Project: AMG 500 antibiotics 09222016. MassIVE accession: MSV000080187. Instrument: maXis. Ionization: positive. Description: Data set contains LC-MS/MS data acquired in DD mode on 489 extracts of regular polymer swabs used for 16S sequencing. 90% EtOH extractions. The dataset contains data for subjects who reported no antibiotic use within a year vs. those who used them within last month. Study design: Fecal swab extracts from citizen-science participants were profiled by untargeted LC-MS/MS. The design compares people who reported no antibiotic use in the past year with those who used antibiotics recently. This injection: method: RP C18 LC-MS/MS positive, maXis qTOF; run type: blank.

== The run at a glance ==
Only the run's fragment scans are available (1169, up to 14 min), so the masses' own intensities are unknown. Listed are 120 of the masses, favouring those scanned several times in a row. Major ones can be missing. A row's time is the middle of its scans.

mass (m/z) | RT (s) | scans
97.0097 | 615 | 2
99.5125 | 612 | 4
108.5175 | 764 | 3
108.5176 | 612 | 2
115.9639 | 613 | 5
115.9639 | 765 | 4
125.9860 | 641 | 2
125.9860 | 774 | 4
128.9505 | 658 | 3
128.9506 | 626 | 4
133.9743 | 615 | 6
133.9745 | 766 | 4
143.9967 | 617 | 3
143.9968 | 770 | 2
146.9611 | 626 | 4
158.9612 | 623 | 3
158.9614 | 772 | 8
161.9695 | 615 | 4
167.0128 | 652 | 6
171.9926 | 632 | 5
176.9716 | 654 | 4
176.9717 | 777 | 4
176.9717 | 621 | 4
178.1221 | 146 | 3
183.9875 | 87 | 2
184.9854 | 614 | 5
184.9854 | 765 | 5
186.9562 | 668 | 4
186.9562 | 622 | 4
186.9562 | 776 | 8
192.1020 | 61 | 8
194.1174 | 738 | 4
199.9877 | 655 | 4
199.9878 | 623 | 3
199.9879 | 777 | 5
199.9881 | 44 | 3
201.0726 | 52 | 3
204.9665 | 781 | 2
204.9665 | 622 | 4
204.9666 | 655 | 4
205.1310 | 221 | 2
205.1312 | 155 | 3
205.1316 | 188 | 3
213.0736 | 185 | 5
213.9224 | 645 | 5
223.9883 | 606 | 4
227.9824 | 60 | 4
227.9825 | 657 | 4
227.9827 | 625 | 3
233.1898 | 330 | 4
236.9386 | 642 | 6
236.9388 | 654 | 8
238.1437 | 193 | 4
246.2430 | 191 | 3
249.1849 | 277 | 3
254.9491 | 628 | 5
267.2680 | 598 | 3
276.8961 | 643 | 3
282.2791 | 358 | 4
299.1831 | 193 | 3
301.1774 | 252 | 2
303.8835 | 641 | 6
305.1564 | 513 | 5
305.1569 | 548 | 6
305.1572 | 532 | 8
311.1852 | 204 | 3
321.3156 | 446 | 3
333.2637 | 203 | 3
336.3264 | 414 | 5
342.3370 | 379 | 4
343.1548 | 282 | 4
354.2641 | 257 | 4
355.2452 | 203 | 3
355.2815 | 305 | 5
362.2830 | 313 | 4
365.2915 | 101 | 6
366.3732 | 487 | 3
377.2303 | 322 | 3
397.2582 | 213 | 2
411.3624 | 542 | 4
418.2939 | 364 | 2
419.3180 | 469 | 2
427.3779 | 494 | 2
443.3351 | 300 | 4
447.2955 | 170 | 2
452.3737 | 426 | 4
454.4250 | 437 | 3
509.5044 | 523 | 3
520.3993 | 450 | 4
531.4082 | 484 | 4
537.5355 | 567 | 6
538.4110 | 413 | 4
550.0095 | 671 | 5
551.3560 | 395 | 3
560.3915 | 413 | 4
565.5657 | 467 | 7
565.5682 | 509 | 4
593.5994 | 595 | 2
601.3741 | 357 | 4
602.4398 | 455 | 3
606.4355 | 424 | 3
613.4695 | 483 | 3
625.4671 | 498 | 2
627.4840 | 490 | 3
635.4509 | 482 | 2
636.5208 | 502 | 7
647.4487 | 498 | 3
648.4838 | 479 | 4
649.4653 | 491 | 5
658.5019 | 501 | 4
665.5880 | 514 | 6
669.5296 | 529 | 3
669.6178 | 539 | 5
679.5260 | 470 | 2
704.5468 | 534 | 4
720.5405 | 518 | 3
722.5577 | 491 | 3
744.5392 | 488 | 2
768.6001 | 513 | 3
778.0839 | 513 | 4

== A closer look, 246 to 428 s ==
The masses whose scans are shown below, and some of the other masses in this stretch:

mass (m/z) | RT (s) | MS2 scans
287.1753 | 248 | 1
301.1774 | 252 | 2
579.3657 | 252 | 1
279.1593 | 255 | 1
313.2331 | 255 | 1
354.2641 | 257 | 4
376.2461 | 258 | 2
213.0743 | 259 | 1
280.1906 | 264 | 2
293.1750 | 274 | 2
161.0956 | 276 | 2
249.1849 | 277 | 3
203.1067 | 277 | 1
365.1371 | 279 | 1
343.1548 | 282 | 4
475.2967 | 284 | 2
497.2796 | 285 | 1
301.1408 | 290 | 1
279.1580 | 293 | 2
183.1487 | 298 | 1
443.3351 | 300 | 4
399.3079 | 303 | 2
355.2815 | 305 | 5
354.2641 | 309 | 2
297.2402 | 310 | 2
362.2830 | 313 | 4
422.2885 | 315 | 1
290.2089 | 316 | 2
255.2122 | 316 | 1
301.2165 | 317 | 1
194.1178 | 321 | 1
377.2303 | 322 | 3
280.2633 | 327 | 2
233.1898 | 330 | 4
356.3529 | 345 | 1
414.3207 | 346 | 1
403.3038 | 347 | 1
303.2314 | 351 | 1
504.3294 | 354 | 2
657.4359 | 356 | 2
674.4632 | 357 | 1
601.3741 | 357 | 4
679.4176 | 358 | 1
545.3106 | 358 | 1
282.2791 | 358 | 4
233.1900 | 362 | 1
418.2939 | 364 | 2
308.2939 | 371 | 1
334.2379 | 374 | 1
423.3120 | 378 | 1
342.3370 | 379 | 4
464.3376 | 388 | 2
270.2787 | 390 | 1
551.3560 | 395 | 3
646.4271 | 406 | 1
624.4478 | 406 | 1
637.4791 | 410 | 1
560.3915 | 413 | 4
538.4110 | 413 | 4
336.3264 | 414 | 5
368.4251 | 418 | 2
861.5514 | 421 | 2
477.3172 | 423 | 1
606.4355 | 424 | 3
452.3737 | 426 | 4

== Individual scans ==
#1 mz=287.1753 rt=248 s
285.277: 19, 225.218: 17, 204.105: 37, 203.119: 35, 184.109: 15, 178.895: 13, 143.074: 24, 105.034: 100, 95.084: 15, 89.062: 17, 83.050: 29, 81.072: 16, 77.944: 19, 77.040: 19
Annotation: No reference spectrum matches. No formula scored well.

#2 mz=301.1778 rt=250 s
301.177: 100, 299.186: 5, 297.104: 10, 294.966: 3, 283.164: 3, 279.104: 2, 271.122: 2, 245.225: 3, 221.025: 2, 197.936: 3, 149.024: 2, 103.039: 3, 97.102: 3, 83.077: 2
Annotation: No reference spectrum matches. No formula scored well.

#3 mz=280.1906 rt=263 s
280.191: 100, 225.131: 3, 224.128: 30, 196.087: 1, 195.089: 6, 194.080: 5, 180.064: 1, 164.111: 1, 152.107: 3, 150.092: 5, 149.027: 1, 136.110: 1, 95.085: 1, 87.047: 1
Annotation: Likely formula C16H25NO3 ([M+H]+, ion C16H26NO3+). Estimated probability 0.94.
Peaks: 150.092: C9H12NO+ loss of C7H14O2; 152.107: C9H14NO+ loss of C7H12O2; 194.080: C10H12NO3+ loss of C6H14; 195.089: C10H13NO3+•; 224.128: C12H18NO3+ loss of C4H8; 280.191: precursor

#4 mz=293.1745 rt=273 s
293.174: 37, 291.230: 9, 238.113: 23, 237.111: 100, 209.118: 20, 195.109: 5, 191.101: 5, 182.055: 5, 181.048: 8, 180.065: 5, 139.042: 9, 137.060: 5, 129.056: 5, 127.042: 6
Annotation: Likely formula C17H24O4 ([M+H]+, ion C17H25O4+). Estimated probability 0.79.
Peaks: 137.060: C8H9O2+ loss of C9H16O2; 181.048: C9H9O4+ loss of C8H16; 209.118: C12H17O3+ loss of C5H8O; 237.111: C13H17O4+ loss of C4H8; 293.174: precursor

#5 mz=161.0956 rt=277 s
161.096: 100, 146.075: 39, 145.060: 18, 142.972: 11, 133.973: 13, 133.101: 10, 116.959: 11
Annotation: Tentative composition C11H13O+.

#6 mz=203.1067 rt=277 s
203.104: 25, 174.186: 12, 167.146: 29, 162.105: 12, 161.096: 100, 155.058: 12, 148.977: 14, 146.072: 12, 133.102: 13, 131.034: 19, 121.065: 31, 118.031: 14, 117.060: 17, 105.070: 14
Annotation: Likely formula C13H14O2 ([M+H]+, ion C13H15O2+). Estimated probability 0.89.
Peaks: 105.070: C8H9+ loss of C5H6O2; 121.065: C8H9O+ loss of C5H6O; 133.102: C10H13+ loss of C3H2O2; 146.072: C10H10O+•; 161.096: C11H13O+ loss of C2H2O; 162.105: C11H14O+•; 203.104: precursor

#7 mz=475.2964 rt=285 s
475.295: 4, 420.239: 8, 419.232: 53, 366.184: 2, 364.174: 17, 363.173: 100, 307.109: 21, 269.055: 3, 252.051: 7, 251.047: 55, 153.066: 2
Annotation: Likely formula C28H43O4P ([M+H]+, ion C28H44O4P+). Estimated probability 0.88. Likely class: Organic phosphoric acids and derivatives.
Peaks: 251.047: C12H12O4P+; 307.109: C16H20O4P+ loss of C12H24; 363.173: C20H28O4P+ loss of C8H16; 419.232: C24H36O4P+ loss of C4H8; 475.295: precursor

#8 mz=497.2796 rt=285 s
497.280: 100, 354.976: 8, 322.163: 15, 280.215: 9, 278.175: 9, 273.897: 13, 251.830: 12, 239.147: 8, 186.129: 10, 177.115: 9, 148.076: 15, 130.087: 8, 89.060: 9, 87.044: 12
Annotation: Appears at about the same time as scan 7, and the two masses fit one molecule, C28H43O4P, as [M+H]+ there and [M+Na]+ here. So this ion is probably C28H43NaO4P+.

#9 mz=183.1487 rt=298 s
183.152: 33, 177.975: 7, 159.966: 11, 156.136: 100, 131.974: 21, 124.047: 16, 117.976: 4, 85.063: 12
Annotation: Tentative composition C10H19N2O+. This spectrum alone may not be enough to confirm it. Much of the strong signal is not assigned to this ion.

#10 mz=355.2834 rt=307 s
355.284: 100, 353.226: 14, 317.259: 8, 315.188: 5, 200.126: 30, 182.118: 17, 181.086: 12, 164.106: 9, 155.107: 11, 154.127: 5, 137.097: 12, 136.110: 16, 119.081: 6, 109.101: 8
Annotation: Tentative composition C21H39O4+. This scan alone may not settle the call.

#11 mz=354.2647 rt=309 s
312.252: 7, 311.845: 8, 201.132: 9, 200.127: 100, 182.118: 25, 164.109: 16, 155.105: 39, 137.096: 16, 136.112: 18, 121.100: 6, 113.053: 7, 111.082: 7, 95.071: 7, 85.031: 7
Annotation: Ion formula C20H36NO4+; adduct and structure open. This scan alone may not settle the call. Estimated probability 0.90.
Peaks: 121.100: C9H13+; 136.112: C9H14N+; 137.096: C9H13O+; 182.118: C10H16NO2+ loss of C10H20O2; 200.127: C10H18NO3+ loss of C10H18O; 312.252: C18H34NO3+ loss of C2H2O

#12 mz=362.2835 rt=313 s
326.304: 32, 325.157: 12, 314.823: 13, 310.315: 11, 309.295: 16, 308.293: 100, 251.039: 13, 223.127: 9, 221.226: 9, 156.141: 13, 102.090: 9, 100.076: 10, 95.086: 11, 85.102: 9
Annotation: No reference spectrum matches. No formula scored well.

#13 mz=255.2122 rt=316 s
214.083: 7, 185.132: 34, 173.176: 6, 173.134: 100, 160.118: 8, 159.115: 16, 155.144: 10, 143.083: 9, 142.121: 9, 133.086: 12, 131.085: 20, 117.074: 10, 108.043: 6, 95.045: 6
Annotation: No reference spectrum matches. No formula scored well.

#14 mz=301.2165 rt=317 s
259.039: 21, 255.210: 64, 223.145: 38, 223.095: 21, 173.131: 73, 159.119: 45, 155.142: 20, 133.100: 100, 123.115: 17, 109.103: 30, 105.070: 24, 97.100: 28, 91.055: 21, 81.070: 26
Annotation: Ion formula C20H29O2+; adduct and structure open.

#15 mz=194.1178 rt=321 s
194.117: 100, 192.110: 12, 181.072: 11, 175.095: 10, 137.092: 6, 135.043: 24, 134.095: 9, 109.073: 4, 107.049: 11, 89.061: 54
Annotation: Tentative composition C11H16NO2+. This scan alone may not settle the call.

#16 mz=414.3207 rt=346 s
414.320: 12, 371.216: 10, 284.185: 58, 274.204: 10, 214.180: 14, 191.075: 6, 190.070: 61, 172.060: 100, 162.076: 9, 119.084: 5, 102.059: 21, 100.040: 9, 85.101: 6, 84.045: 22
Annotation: Likely formula C23H43NO5 ([M+H]+, ion C23H44NO5+). Estimated probability 0.91.
Peaks: 84.045: C4H6NO+; 85.101: C6H13+; 100.040: C4H6NO2+; 119.084: C9H11+; 162.076: C6H12NO4+; 172.060: C7H10NO4+; 190.070: C7H12NO5+; 214.180: C12H24NO2+; 284.185: C15H26NO4+ loss of C8H18O; 414.320: precursor

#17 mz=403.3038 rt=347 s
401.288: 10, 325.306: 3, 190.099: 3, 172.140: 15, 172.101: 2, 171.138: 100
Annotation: Tentatively Triethylene glycol bis(2-ethylhexanoate), CCCCC(CC)C(=O)OCCOCCOCCOC(=O)C(CC)CCCC or a related isomer (C22H42O6, [M+H]+). Estimated probability 0.56.
Candidates for C22H42O6 [M+H]+, with the chance of each: Triethylene glycol bis(2-ethylhexanoate), CCCCC(CC)C(=O)OCCOCCOCCOC(=O)C(CC)CCCC (17%); CCCCC(CC)C(=O)OC(C)OCCOC(C)OC(=O)C(CC)CCCC (5%); CCCC(CCC)C(=O)OCCOCCOCCOC(=O)C(CCC)CCC (in silico) (3%); none of these (75%)
Peaks: 171.138: C10H19O2+

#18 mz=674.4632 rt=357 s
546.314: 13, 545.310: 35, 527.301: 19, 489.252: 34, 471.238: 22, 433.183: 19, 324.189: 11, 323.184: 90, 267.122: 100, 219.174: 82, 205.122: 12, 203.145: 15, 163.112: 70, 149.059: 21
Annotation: Tentatively CC(C)(C)c1cc(CCC(=O)OCC(CO)(CO)COC(=O)CCc2cc(C(C)(C)C)c(O)c(C(C)(C)C)c2)cc(C(C)(C)C)c1O or a related isomer (C39H60O8, [M+NH4]+). Estimated probability 0.52. Likely class: Benzene and substituted derivatives.
Candidates for C39H60O8 [M+NH4]+, with the chance of each: CC(C)(C)c1cc(CCC(=O)OCC(CO)(CO)COC(=O)CCc2cc(C(C)(C)C)c(O)c(C(C)(C)C)c2)cc(C(C)(C)C)c1O (43%); none of these (57%)
Peaks: 149.059: C9H9O2+; 163.112: C11H15O+; 205.122: C13H17O2+; 219.174: C15H23O+; 267.122: C14H19O5+; 323.184: C18H27O5+; 433.183: C23H29O8+; 545.310: C31H45O8+ loss of C8H19N

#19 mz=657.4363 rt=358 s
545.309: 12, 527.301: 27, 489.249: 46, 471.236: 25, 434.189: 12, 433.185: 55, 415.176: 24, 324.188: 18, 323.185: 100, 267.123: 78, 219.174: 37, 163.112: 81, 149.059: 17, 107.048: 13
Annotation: Elutes with scan 18, and together they fit one molecule, C39H60O8, as [M+NH4]+ there and [M+H]+ here. Tentatively CC(C)(C)c1cc(CCC(=O)OCC(CO)(CO)COC(=O)CCc2cc(C(C)(C)C)c(O)c(C(C)(C)C)c2)cc(C(C)(C)C)c1O (C39H60O8, [M+H]+). Estimated probability 0.63. Likely class: Benzene and substituted derivatives.
Candidates for C39H60O8 [M+H]+, with the chance of each: CC(C)(C)c1cc(CCC(=O)OCC(CO)(CO)COC(=O)CCc2cc(C(C)(C)C)c(O)c(C(C)(C)C)c2)cc(C(C)(C)C)c1O (63%); CC(C)(C)c1cc(CCC(=O)OCC(C)(COC(=O)CCc2cc(C(C)(C)C)c(O)c(C(C)(C)C)c2)C(O)O)cc(C(C)(C)C)c1O (7%); none of these (30%)
Peaks: 107.048: C7H7O+; 149.059: C9H9O2+; 163.112: C11H15O+; 219.174: C15H23O+; 267.123: C14H19O5+; 323.185: C18H27O5+; 415.176: C23H27O7+; 433.185: C23H29O8+; 471.236: C27H35O7+ loss of C12H26O; 489.249: C27H37O8+ loss of C12H24; 527.301: C31H43O7+ loss of C8H18O; 545.309: C31H45O8+ loss of C8H16

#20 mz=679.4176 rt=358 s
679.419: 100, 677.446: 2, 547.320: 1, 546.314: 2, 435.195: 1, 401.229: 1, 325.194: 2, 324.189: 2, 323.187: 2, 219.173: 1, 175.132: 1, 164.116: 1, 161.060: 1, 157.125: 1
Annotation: Comes out with scan 18, and the two masses fit one molecule, C39H60O8, as [M+NH4]+ there and [M+Na]+ here. Tentatively CC(C)(C)c1cc(CCC(=O)OCC(CO)(CO)COC(=O)CCc2cc(C(C)(C)C)c(O)c(C(C)(C)C)c2)cc(C(C)(C)C)c1O (C39H60O8, [M+Na]+). Estimated probability 0.59. Likely class: Benzene and substituted derivatives. Another ion of the same compound would help confirm this.
Peaks: 161.060: C10H9O2+; 175.132: C9H19O3+; 401.229: C22H34NaO5+; 546.314: C29H47NaO8+•; 679.419: precursor

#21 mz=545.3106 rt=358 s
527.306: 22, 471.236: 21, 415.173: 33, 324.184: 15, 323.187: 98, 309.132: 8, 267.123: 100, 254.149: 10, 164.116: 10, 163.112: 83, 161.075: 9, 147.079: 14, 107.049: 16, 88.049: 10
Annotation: Tentatively CC(C)(C)c1cc(CCC(=O)OCC(CO)(CO)COC(=O)CCc2ccc(O)c(C(C)(C)C)c2)ccc1O (C31H44O8, [M+H]+). Estimated probability 0.68. Likely class: Benzene and substituted derivatives.
Candidates for C31H44O8 [M+H]+, with the chance of each: CC(C)(C)c1cc(CCC(=O)OCC(CO)(CO)COC(=O)CCc2ccc(O)c(C(C)(C)C)c2)ccc1O (68%); none of these (32%)
Peaks: 107.049: C7H7O+; 147.079: C10H11O+; 163.112: C11H15O+; 267.123: C14H19O5+; 309.132: C16H21O6+; 323.187: C18H27O5+; 415.173: C23H27O7+ loss of C8H18O; 471.236: C27H35O7+ loss of C4H10O

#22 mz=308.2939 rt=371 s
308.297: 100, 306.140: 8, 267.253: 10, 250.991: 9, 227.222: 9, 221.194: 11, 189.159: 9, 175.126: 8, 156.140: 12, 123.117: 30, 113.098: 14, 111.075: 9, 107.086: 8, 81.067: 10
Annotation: Tentative composition C20H38NO+. This scan alone may not settle the call.

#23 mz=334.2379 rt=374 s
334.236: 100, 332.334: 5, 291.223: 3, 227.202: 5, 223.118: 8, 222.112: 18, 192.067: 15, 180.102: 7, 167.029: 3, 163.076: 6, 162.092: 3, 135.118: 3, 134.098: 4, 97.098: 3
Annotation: Tentative composition C20H32NO3+. This scan alone may not settle the call.

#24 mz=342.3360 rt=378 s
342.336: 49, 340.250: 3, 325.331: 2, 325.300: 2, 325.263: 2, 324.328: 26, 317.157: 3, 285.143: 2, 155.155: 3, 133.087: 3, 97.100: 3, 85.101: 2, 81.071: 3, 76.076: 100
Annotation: Likely formula C21H43NO2 ([M+H]+, ion C21H44NO2+). This scan alone may not settle the call. Estimated probability 0.73.
Peaks: 76.076: C3H10NO+; 324.328: C21H42NO+ loss of H2O; 342.336: precursor

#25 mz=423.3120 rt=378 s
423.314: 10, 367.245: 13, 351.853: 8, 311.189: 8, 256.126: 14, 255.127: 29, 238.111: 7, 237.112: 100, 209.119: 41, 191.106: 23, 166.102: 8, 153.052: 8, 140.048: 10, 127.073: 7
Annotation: Tentative composition C25H43O5+. Estimated probability 0.60.
Peaks: 191.106: C12H15O2+; 237.112: C13H17O4+ loss of C12H26O; 367.245: C21H35O5+ loss of C4H8; 423.314: precursor

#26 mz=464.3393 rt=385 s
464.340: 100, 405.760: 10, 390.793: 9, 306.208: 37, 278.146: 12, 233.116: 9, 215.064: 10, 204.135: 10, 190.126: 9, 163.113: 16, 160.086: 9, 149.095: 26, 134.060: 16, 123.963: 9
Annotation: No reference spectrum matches. No formula scored well.

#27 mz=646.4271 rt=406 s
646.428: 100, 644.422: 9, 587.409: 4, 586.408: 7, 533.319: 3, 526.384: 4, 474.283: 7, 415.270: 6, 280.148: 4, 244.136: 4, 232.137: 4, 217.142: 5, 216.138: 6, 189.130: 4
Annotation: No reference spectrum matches. No formula scored well. Neutral losses: C2H4O2 to 586.408.

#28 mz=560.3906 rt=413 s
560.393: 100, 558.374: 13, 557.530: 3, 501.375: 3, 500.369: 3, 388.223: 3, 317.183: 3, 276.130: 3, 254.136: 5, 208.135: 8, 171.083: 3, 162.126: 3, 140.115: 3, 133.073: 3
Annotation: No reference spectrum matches. No formula scored well. Neutral losses: C2H4O2 to 500.369.

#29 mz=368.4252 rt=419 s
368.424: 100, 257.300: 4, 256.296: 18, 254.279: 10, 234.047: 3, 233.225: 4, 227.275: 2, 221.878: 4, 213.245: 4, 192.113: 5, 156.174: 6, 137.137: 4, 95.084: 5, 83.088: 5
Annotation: Likely formula C25H54N ([M]+, ion C25H54N+).

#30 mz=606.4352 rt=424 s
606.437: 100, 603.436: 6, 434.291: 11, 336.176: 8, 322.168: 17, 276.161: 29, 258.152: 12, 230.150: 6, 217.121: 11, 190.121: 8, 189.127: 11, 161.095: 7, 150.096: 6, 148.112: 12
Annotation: Tentative composition C35H60NO7+. This scan alone may not settle the call. Estimated probability 0.72.
Peaks: 161.095: C11H13O+; 189.127: C13H17O+; 217.121: C14H17O2+; 276.161: C16H22NO3+; 434.291: C25H40NO5+ loss of C10H20O2; 606.437: precursor

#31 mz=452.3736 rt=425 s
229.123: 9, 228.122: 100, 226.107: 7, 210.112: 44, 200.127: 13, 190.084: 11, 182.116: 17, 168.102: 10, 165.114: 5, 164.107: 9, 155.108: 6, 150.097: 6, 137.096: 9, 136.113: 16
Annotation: Tentative composition C27H50NO4+. Estimated probability 0.74. Likely class: Fatty Acyls. This scan alone may not settle the call.
Peaks: 136.113: C9H14N+; 137.096: C9H13O+; 164.107: C10H14NO+; 168.102: C9H14NO2+; 182.116: C10H16NO2+; 200.127: C10H18NO3+; 210.112: C11H16NO3+; 226.107: C11H16NO4+; 228.122: C11H18NO4+

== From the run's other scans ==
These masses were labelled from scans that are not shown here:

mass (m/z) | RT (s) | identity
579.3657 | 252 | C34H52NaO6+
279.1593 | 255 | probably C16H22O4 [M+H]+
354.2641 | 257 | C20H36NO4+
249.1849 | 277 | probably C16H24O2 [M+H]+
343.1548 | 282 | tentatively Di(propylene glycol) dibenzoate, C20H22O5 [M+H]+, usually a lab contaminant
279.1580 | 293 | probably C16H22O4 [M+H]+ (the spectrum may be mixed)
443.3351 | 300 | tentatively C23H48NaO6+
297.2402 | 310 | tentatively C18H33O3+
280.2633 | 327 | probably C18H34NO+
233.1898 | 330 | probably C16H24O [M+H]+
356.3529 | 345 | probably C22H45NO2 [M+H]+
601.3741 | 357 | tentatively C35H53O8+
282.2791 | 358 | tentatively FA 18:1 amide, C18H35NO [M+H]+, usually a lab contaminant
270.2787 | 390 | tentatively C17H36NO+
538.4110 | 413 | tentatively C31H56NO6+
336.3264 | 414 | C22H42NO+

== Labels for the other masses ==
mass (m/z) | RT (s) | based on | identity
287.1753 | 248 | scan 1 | unlabelled
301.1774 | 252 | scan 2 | unlabelled
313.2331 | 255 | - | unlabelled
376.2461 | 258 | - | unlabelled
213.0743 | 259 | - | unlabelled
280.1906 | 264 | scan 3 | probably C16H25NO3 [M+H]+
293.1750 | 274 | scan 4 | probably C17H24O4 [M+H]+
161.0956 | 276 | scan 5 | tentatively C11H13O+
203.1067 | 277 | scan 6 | probably C13H14O2 [M+H]+
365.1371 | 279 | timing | probably [M+Na]+ of the molecule that gives 343.1548 (tentatively Di(propylene glycol) dibenzoate), usually a lab contaminant
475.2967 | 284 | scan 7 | probably C28H43O4P [M+H]+
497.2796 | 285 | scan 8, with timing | probably [M+Na]+ of the molecule that gives 475.2967 (C28H43O4P)
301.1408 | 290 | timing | probably [M+Na]+ of the molecule that gives 279.1580 (C16H22O4)
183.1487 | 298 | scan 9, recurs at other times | tentatively C10H19N2O+ (the spectrum may be mixed) (perhaps background, or a peak's tail)
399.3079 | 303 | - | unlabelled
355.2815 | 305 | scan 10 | tentatively C21H39O4+
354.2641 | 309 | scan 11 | probably C20H36NO4+
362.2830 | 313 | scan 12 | unlabelled
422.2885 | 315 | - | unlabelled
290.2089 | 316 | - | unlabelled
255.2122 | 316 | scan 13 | unlabelled
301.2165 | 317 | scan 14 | probably C20H29O2+
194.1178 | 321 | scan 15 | tentatively C11H16NO2+
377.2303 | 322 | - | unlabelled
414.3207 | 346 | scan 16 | probably C23H43NO5 [M+H]+
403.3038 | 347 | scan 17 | tentatively Triethylene glycol bis(2-ethylhexanoate) or an isomer, C22H42O6 [M+H]+, usually a lab contaminant
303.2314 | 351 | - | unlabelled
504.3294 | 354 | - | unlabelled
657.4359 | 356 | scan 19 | tentatively CC(C)(C)c1cc(CCC(=O)OCC(CO)(CO)COC(=O)CCc2cc(C(C)(C)C)c(O)c(C(C)(C)C)c2)cc(C(C)(C)C)c1O, C39H60O8 [M+H]+, usually a lab contaminant
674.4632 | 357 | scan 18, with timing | probably [M+NH4]+ of the molecule that gives 657.4359 (C39H60O8), usually a lab contaminant
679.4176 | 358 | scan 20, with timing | probably [M+Na]+ of the molecule that gives 657.4359 (C39H60O8), usually a lab contaminant
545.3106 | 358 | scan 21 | tentatively CC(C)(C)c1cc(CCC(=O)OCC(CO)(CO)COC(=O)CCc2ccc(O)c(C(C)(C)C)c2)ccc1O, C31H44O8 [M+H]+, usually a lab contaminant
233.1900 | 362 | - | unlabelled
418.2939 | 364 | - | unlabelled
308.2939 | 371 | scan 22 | tentatively C20H38NO+
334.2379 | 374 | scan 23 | tentatively C20H32NO3+
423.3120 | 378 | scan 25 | tentatively C25H43O5+
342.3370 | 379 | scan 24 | probably C21H43NO2 [M+H]+
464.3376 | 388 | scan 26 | unlabelled
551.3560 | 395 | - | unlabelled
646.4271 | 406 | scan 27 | unlabelled
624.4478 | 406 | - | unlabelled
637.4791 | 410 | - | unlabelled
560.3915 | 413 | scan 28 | unlabelled
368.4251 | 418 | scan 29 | probably C25H54N [M]+
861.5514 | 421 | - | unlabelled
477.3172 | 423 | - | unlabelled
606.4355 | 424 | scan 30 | tentatively C35H60NO7+
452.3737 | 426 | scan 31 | tentatively C27H50NO4+

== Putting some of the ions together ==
- At 282 s, 2 masses probably come from one molecule, tentatively Di(propylene glycol) dibenzoate (C20H22O5), usually a lab contaminant: 343.1548 [M+H]+ and 365.1371 [M+Na]+.
- At 284 s, 2 masses probably come from one molecule, C28H43O4P: 475.2967 [M+H]+ and 497.2796 [M+Na]+.
- At 293 s, 2 masses probably come from one molecule, C16H22O4: 279.1580 [M+H]+ and 301.1408 [M+Na]+.
- At 356 s, 3 masses probably come from one molecule, tentatively CC(C)(C)c1cc(CCC(=O)OCC(CO)(CO)COC(=O)CCc2cc(C(C)(C)C)c(O)c(C(C)(C)C)c2)cc(C(C)(C)C)c1O (C39H60O8), usually a lab contaminant: 657.4359 [M+H]+, 679.4176 [M+Na]+ and 674.4632 [M+NH4]+.